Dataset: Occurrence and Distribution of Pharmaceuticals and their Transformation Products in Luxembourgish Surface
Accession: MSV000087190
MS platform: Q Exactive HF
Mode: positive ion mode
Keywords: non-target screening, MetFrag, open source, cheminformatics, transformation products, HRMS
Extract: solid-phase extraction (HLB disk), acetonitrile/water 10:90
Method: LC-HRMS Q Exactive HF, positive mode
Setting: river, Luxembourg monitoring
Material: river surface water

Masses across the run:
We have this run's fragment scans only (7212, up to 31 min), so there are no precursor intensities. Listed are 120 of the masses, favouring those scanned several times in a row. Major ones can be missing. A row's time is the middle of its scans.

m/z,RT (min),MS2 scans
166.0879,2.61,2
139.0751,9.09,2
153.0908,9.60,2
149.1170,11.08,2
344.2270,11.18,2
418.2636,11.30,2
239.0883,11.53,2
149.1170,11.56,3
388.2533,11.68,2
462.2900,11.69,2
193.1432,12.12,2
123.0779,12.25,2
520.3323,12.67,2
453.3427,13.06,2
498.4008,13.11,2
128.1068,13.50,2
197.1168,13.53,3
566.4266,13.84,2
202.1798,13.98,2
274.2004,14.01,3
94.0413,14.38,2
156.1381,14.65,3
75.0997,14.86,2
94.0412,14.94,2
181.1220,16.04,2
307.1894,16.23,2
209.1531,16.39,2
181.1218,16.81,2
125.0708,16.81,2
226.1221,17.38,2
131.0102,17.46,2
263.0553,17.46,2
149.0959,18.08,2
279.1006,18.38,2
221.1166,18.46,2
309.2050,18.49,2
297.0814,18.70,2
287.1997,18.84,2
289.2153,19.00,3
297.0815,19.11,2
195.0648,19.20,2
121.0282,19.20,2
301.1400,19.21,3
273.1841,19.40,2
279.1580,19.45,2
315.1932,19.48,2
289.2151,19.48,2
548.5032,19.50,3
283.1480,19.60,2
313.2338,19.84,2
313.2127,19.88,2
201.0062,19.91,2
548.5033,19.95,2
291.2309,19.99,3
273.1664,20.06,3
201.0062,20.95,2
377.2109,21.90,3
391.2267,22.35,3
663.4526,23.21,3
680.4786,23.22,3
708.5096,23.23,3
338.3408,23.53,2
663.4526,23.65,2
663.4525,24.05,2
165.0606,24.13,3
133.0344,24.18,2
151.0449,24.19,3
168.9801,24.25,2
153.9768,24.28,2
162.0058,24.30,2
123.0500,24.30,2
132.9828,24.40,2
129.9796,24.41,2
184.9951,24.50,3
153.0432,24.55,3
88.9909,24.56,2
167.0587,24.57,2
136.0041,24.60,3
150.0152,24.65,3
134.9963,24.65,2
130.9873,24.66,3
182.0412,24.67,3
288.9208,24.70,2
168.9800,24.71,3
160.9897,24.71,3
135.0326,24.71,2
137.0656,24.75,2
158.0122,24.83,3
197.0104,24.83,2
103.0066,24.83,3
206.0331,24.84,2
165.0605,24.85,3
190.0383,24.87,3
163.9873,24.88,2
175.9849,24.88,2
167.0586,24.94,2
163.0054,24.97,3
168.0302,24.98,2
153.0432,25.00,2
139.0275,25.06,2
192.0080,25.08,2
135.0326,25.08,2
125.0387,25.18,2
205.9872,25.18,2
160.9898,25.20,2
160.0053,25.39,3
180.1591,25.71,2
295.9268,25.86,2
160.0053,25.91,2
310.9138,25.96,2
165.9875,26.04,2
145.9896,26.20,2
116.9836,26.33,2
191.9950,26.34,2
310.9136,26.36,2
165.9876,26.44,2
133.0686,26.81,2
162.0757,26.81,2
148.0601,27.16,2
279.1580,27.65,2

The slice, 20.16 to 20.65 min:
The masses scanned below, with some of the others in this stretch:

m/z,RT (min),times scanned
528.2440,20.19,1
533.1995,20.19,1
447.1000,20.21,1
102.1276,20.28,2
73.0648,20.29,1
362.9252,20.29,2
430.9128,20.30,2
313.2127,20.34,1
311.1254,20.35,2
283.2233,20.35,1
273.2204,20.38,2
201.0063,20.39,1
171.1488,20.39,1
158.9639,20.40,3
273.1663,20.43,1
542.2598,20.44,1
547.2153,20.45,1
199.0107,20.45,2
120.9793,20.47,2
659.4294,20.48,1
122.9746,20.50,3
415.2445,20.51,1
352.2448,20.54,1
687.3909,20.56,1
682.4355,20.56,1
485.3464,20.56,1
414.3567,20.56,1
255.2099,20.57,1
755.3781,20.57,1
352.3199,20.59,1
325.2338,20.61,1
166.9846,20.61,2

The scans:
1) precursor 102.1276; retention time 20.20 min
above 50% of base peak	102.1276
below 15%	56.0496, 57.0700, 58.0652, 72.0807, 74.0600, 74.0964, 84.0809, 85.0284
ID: Likely Triethylamine, CCN(CC)CC (C6H15N, [M+H]+). Likely class: Organonitrogen compounds.
Assigned peaks: 57.0700 C4H9+ (C2H7N lost); 58.0652 C3H8N+ (C3H8 lost); 72.0807 C4H10N+ (C2H6 lost); 74.0964 C4H12N+ (C2H4 lost); 102.1276 C6H16N+ (precursor)
Ranked candidates for C6H15N [M+H]+: 0.75 Triethylamine, CCN(CC)CC; 0.25 other

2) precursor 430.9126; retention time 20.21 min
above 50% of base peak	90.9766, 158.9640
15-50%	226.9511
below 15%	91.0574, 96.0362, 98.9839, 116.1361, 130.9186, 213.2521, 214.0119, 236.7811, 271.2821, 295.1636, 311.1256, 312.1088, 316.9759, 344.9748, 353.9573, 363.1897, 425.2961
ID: Likely salt cluster ion.

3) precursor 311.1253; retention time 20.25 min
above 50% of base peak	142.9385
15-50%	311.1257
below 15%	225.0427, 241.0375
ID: Ion formula probably C17H20NaO4+. Another ion of the same compound would help confirm this. Much of the strong signal is not assigned to this ion.

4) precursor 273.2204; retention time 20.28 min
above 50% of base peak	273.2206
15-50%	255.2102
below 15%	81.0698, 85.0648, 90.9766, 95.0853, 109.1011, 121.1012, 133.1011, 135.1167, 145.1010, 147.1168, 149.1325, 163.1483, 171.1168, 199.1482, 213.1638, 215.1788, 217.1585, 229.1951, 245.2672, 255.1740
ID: The ion is C19H29O+.
Assigned peaks: 81.0698 C6H9+; 85.0648 C5H9O+; 95.0853 C7H11+; 109.1011 C8H13+; 121.1012 C9H13+; 133.1011 C10H13+; 135.1167 C10H15+; 145.1010 C11H13+; 147.1168 C11H15+; 149.1325 C11H17+; 163.1483 C12H19+; 171.1168 C13H15+; 199.1482 C15H19+ (C4H10O lost); 213.1638 C16H21+ (C3H8O lost); 215.1788 C16H23+ (C3H6O lost); 217.1585 C15H21O+ (C4H8 lost); 229.1951 C17H25+ (C2H4O lost); 255.2102 C19H27+ (H2O lost); 273.2206 C19H29O+ (precursor)

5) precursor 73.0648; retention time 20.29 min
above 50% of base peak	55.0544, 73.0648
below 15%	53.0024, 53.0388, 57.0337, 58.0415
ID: Ion C4H9O+, likely [M+H]+ of C4H8O; structure open. Likely class: Organooxygen compounds.
Assigned peaks: 55.0544 C4H7+ (H2O lost); 73.0648 C4H9O+ (precursor)
Ranked candidates for C4H8O [M+H]+: 0.47 Butanone, CCC(C)=O; 0.11 2-methylpropanal, CC(C)C=O; 0.42 other

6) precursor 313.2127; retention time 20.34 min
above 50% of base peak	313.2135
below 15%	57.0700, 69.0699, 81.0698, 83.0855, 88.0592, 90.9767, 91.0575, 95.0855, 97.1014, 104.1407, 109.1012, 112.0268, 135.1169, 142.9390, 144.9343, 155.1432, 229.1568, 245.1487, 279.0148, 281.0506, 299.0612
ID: Ion formula probably C19H30NaO2+. Possibly formed in the source.

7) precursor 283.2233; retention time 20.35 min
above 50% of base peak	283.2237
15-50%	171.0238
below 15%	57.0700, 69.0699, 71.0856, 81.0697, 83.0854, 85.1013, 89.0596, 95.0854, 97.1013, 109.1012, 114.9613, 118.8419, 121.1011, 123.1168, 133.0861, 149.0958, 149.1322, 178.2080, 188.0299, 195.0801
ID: By mass alone: 133.0861 C6H13O3+, 89.0596 C4H9O2+, 85.1013 C6H13+, 83.0854 C6H11+, 81.0697 C6H9+, 71.0856 C5H11+, 69.0699 C5H9+, 57.0700 C4H9+.

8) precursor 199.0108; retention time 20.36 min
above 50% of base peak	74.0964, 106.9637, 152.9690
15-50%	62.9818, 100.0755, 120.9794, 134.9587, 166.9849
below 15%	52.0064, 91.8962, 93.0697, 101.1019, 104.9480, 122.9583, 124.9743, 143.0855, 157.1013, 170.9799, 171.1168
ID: Likely inorganic or metal-containing ion.

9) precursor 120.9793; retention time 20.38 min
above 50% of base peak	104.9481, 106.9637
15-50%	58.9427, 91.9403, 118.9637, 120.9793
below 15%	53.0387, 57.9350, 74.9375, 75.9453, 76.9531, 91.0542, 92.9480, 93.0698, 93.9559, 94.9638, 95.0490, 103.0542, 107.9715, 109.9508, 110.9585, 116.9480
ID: Likely inorganic or metal-containing ion.

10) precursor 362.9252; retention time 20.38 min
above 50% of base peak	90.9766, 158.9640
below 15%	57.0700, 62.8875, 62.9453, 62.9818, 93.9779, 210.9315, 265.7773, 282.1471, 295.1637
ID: Likely salt cluster ion.

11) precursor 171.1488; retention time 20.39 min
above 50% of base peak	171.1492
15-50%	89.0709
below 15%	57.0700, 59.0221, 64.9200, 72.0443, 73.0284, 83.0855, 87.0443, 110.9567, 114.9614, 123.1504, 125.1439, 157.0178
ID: Tentatively 3-Cyclohexyl-1,1-dimethylurea, CN(C)C(=O)NC1CCCCC1 (C9H18N2O, [M+H]+). A better scan would help confirm this.
Assigned peaks: 57.0700 C4H9+; 72.0443 C3H6NO+ (C6H13N lost); 83.0855 C6H11+ (C3H8N2O lost); 89.0709 C3H9N2O+ (C6H10 lost); 171.1492 C9H19N2O+ (precursor)
Ranked candidates for C9H18N2O [M+H]+: 0.62 3-Cyclohexyl-1,1-dimethylurea, CN(C)C(=O)NC1CCCCC1; 0.38 other

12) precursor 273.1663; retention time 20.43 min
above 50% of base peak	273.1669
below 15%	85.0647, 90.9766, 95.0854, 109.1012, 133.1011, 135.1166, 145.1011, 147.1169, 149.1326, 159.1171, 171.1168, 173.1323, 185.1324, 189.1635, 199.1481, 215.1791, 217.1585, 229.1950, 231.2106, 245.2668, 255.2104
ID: By mass alone: 173.1323 C13H17+, 171.1168 C13H15+, 159.1171 C12H15+, 149.1326 C11H17+, 147.1169 C11H15+, 145.1011 C11H13+, 135.1166 C10H15+, 133.1011 C10H13+, 109.1012 C8H13+, 95.0854 C7H11+.

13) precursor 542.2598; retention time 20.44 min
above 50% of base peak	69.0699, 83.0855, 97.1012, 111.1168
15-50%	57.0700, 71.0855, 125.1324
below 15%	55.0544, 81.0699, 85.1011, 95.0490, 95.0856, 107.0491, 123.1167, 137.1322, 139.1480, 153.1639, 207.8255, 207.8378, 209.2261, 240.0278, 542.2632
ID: Ion C27H44NO6S2+, likely [M+NH4]+ of C27H40O6S2; structure open. Another ion of the same compound would help confirm this.
Assigned peaks: 55.0544 C4H7+; 57.0700 C4H9+; 69.0699 C5H9+; 71.0855 C5H11+; 81.0699 C6H9+; 83.0855 C6H11+; 85.1011 C6H13+; 95.0490 C6H7O+; 95.0856 C7H11+; 97.1012 C7H13+; 111.1168 C8H15+; 125.1324 C9H17+; 139.1480 C10H19+; 153.1639 C11H21+; 209.2261 C15H29+; 542.2632 C27H44NO6S2+ (precursor)

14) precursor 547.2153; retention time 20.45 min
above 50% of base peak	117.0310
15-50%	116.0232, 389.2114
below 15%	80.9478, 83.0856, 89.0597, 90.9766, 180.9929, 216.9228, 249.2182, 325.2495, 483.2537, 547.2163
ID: Elutes with scan 13, and together they fit one molecule, C27H40O6S2, as [M+NH4]+ there and [M+Na]+ here. So this ion is probably C27H40NaO6S2+.
Assigned peaks: 116.0232 C6H5NaO+•; 117.0310 C6H6NaO+; 180.9929 C6H6NaO3S+; 325.2495 C21H34NaO+; 547.2163 C27H40NaO6S2+ (precursor)
Ranked candidates for C27H40O6S2 [M+Na]+: 0.49 diphenyl pentadecane-1,1-disulfonate, CCCCCCCCCCCCCCC(S(=O)(=O)Oc1ccccc1)S(=O)(=O)Oc1ccccc1; 0.51 other

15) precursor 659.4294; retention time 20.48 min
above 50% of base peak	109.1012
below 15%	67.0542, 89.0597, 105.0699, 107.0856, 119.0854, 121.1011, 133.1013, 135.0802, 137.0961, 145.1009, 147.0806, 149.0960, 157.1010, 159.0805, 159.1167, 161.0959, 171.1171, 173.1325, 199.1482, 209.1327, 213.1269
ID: Fucoxanthin, C42H58O6, [M+H]+, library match (level 2). SMILES CC(=O)OC1CC(C)(C)C(=C=CC(C)=CC=CC(C)=CC=CC=C(C)C=CC=C(C)C(=O)CC23OC2(C)CC(O)CC3(C)C)C(C)(O)C1. Class: Lipids and lipid-like molecules / Prenol lipids.
Assigned peaks: 67.0542 C5H7+; 105.0699 C8H9+; 107.0856 C8H11+; 109.1012 C8H13+; 119.0854 C9H11+; 121.1011 C9H13+; 133.1013 C10H13+; 135.0802 C9H11O+; 137.0961 C9H13O+; 145.1009 C11H13+; 147.0806 C10H11O+; 149.0960 C10H13O+; 157.1010 C12H13+; 159.0805 C11H11O+; 159.1167 C12H15+; 161.0959 C11H13O+; 171.1171 C13H15+; 173.1325 C13H17+; 199.1482 C15H19+; 209.1327 C16H17+; 213.1269 C15H17O+

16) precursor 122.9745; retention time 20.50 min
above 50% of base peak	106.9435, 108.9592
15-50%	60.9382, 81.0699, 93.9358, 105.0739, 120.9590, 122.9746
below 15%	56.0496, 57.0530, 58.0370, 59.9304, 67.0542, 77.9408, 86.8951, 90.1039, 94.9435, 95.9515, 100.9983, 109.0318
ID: Likely inorganic or metal-containing ion.

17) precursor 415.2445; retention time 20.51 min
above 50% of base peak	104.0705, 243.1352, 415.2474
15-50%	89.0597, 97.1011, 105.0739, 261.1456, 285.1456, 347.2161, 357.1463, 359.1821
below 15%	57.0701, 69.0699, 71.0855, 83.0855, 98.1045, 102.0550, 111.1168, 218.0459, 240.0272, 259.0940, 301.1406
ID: Mass differences fit C4H8 to 359.1821. By mass alone: 111.1168 C8H15+, 104.0705 C4H10NO2+, 102.0550 C4H8NO2+, 97.1011 C7H13+, 89.0597 C4H9O2+, 83.0855 C6H11+, 71.0855 C5H11+, 69.0699 C5H9+, 57.0701 C4H9+.

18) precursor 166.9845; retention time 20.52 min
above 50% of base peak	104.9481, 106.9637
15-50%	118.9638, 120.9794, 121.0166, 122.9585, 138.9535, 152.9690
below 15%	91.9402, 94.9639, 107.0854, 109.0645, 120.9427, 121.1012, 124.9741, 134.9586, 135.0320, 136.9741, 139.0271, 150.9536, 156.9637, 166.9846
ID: Likely inorganic or metal-containing ion.

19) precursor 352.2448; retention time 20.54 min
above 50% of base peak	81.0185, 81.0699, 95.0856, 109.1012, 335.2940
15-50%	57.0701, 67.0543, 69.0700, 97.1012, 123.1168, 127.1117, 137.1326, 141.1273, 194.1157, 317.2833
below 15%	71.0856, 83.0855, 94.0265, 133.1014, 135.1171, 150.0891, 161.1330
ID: Ion formula probably C18H35NNaO4+. A better scan would help confirm this.
Assigned peaks: 57.0701 C4H9+; 67.0543 C5H7+; 69.0700 C5H9+; 71.0856 C5H11+; 81.0699 C6H9+; 83.0855 C6H11+; 94.0265 C3H5NNaO+; 95.0856 C7H11+; 97.1012 C7H13+; 109.1012 C8H13+; 123.1168 C9H15+; 127.1117 C8H15O+; 133.1014 C10H13+; 135.1171 C10H15+; 137.1326 C10H17+; 141.1273 C9H17O+; 150.0891 C7H13NNaO+; 161.1330 C12H17+; 194.1157 C9H17NNaO2+
Ranked candidates for C18H35NO4 [M+Na]+: 0.12 CCCCCCCCC1OOC(CCCCCCCC(N)=O)O1 (in silico); 0.88 other

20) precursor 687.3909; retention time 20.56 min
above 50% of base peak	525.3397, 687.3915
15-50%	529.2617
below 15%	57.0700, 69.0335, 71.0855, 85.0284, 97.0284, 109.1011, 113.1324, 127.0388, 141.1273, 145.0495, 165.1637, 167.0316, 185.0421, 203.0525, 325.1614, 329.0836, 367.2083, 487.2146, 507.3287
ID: Ion C33H60NaO13+, likely [M+Na]+ of C33H60O13; structure open.
Assigned peaks: 57.0700 C4H9+; 71.0855 C5H11+; 85.0284 C4H5O2+; 165.1637 C12H21+; 203.0525 C6H12NaO6+; 325.1614 C15H26NaO6+; 329.0836 C12H18NaO9+; 367.2083 C18H32NaO6+; 487.2146 C21H36NaO11+; 507.3287 C27H48NaO7+; 525.3397 C27H50NaO8+; 529.2617 C24H42NaO11+; 687.3915 C33H60NaO13+ (precursor)

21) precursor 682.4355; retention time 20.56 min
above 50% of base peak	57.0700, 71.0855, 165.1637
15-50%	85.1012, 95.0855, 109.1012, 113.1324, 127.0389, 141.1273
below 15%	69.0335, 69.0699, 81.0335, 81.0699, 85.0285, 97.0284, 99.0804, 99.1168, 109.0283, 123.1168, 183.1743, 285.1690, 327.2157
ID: Comes out with scan 20, and the two masses fit one molecule, C33H60O13, as [M+Na]+ there and [M+NH4]+ here. The ion is then C33H64NO13+.
Assigned peaks: 57.0700 C4H9+; 69.0335 C4H5O+; 69.0699 C5H9+; 71.0855 C5H11+; 81.0699 C6H9+; 85.1012 C6H13+; 95.0855 C7H11+; 97.0284 C5H5O2+; 99.0804 C6H11O+; 99.1168 C7H15+; 109.1012 C8H13+; 113.1324 C8H17+; 123.1168 C9H15+; 127.0389 C6H7O3+; 141.1273 C9H17O+; 165.1637 C12H21+; 183.1743 C12H23O+; 285.1690 C15H25O5+; 327.2157 C18H31O5+

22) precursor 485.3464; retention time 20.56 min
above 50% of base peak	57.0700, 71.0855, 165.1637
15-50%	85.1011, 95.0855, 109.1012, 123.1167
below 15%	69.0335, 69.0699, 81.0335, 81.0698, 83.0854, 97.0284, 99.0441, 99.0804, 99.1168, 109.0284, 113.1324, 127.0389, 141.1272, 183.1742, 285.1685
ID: Ion formula probably C27H49O7+.
Assigned peaks: 57.0700 C4H9+; 69.0335 C4H5O+; 69.0699 C5H9+; 71.0855 C5H11+; 81.0335 C5H5O+; 81.0698 C6H9+; 85.1011 C6H13+; 95.0855 C7H11+; 99.0804 C6H11O+; 99.1168 C7H15+; 109.1012 C8H13+; 113.1324 C8H17+; 123.1167 C9H15+; 127.0389 C6H7O3+; 141.1272 C9H17O+; 165.1637 C12H21+

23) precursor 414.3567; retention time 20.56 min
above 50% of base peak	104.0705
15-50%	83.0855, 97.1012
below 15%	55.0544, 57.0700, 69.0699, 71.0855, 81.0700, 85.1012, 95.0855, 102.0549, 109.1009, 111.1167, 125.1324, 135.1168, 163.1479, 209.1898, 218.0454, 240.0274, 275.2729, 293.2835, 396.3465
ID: The ion is C24H48NO4+. Likely class: Carboxylic acids and derivatives.
Assigned peaks: 57.0700 C4H9+; 69.0699 C5H9+; 71.0855 C5H11+; 83.0855 C6H11+; 85.1012 C6H13+; 97.1012 C7H13+; 102.0549 C4H8NO2+; 104.0705 C4H10NO2+; 111.1167 C8H15+; 125.1324 C9H17+; 293.2835 C20H37O+

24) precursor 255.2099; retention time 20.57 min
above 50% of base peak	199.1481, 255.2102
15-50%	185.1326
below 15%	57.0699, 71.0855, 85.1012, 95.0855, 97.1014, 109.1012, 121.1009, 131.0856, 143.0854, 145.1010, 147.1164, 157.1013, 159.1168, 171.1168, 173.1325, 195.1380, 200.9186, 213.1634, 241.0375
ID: The ion is C19H27+.
Assigned peaks: 95.0855 C7H11+; 143.0854 C11H11+; 145.1010 C11H13+; 157.1013 C12H13+ (C7H14 lost); 171.1168 C13H15+ (C6H12 lost); 173.1325 C13H17+ (C6H10 lost); 185.1326 C14H17+ (C5H10 lost); 199.1481 C15H19+ (C4H8 lost); 213.1634 C16H21+ (C3H6 lost); 255.2102 C19H27+ (precursor)
Ranked candidates: 0.17 CC(C)c1ccc2c(c1)C(O)C1C(C)(C)CCCC21C as [M+H-H2O]+; 0.08 4,5,5,8,8-pentamethyl-1,2,3,4,6,7-hexahydroanthracen-1-ol, CC1CCC(O)c2cc3c(cc21)C(C)(C)CCC3(C)C as [M+H-H2O]+; 0.03 1,1,4a-trimethyl-7-propan-2-yl-3,4-dihydro-2H-fluorene, CC(C)c1ccc2c(c1)C=C1C(C)(C)CCCC12C as [M+H]+; 0.72 other

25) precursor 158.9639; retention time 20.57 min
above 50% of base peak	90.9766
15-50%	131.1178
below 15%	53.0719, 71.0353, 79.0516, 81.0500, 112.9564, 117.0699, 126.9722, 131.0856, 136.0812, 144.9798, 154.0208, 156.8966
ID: Likely salt cluster ion. A better scan would help confirm this.

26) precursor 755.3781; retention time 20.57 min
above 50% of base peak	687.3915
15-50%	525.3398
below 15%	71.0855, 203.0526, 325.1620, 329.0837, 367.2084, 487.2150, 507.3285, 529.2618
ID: Tentative formulas, best first: C36H60NaO15+ 0.19.

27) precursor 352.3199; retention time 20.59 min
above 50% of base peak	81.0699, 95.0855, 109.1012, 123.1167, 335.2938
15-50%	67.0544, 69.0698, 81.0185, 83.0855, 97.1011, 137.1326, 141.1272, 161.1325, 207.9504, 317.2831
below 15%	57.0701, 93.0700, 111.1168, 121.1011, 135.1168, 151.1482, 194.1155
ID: A weak lead: FA 22:3, C22H38O2, [M+NH4]+.
Assigned peaks: 57.0701 C4H9+; 67.0544 C5H7+; 69.0698 C5H9+; 81.0699 C6H9+; 83.0855 C6H11+; 93.0700 C7H9+; 95.0855 C7H11+; 97.1011 C7H13+; 109.1012 C8H13+; 111.1168 C8H15+; 121.1011 C9H13+; 123.1167 C9H15+; 135.1168 C10H15+; 137.1326 C10H17+; 141.1272 C9H17O+; 151.1482 C11H19+; 161.1325 C12H17+; 317.2831 C22H37O+ (H2O + NH3 lost); 335.2938 C22H39O2+ (NH3 lost)

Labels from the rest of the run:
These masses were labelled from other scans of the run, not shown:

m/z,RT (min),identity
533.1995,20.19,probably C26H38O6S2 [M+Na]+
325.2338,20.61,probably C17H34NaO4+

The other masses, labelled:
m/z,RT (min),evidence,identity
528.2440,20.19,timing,probably [M+NH4]+ of the molecule that gives 533.1995 (C26H38O6S2)
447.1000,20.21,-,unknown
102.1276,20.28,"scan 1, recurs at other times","likely Triethylamine, C6H15N [M+H]+, usually a lab contaminant (perhaps background, or a peak's tail)"
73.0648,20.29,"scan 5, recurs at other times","probably C4H8O [M+H]+ (perhaps background, or a peak's tail)"
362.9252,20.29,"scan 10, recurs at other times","probably a salt cluster ion (perhaps background, or a peak's tail)"
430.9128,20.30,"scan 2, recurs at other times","probably a salt cluster ion (perhaps background, or a peak's tail)"
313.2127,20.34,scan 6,tentatively C19H30NaO2+
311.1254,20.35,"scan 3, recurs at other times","tentatively C17H20NaO4+ (the spectrum may be mixed) (perhaps background, or a peak's tail)"
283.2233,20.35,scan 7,unknown
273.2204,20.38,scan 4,C19H29O+
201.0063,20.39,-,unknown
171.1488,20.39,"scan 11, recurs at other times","tentatively 3-Cyclohexyl-1,1-dimethylurea, C9H18N2O [M+H]+ (perhaps background, or a peak's tail)"
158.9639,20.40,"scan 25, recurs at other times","probably a salt cluster ion (perhaps background, or a peak's tail)"
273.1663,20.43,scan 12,unknown
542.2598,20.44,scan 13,probably C27H40O6S2 [M+NH4]+
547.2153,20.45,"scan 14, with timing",probably [M+Na]+ of the molecule that gives 542.2598 (C27H40O6S2)
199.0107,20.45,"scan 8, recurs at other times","probably an inorganic or metal-containing ion (perhaps background, or a peak's tail)"
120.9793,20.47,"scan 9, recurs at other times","probably an inorganic or metal-containing ion (perhaps background, or a peak's tail)"
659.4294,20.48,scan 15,"putatively Fucoxanthin, C42H58O6 [M+H]+"
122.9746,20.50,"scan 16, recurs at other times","probably an inorganic or metal-containing ion (perhaps background, or a peak's tail)"
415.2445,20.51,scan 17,unknown
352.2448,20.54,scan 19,tentatively C18H35NNaO4+
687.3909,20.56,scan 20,probably C33H60O13 [M+Na]+
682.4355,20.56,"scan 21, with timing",probably [M+NH4]+ of the molecule that gives 687.3909 (C33H60O13)
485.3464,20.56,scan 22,tentatively C27H49O7+
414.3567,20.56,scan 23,C24H48NO4+
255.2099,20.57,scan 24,C19H27+
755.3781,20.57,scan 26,unknown
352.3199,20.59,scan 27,"tentatively FA 22:3, C22H38O2 [M+NH4]+"
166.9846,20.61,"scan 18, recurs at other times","probably an inorganic or metal-containing ion (perhaps background, or a peak's tail)"

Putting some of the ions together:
- At 20.19 min, 2 masses probably come from one molecule, C26H38O6S2: 533.1995 [M+Na]+ and 528.2440 [M+NH4]+.
- At 20.44 min, 2 masses probably come from one molecule, C27H40O6S2: 542.2598 [M+NH4]+ and 547.2153 [M+Na]+.
- At 20.56 min, 2 masses probably come from one molecule, C33H60O13: 687.3909 [M+Na]+ and 682.4355 [M+NH4]+.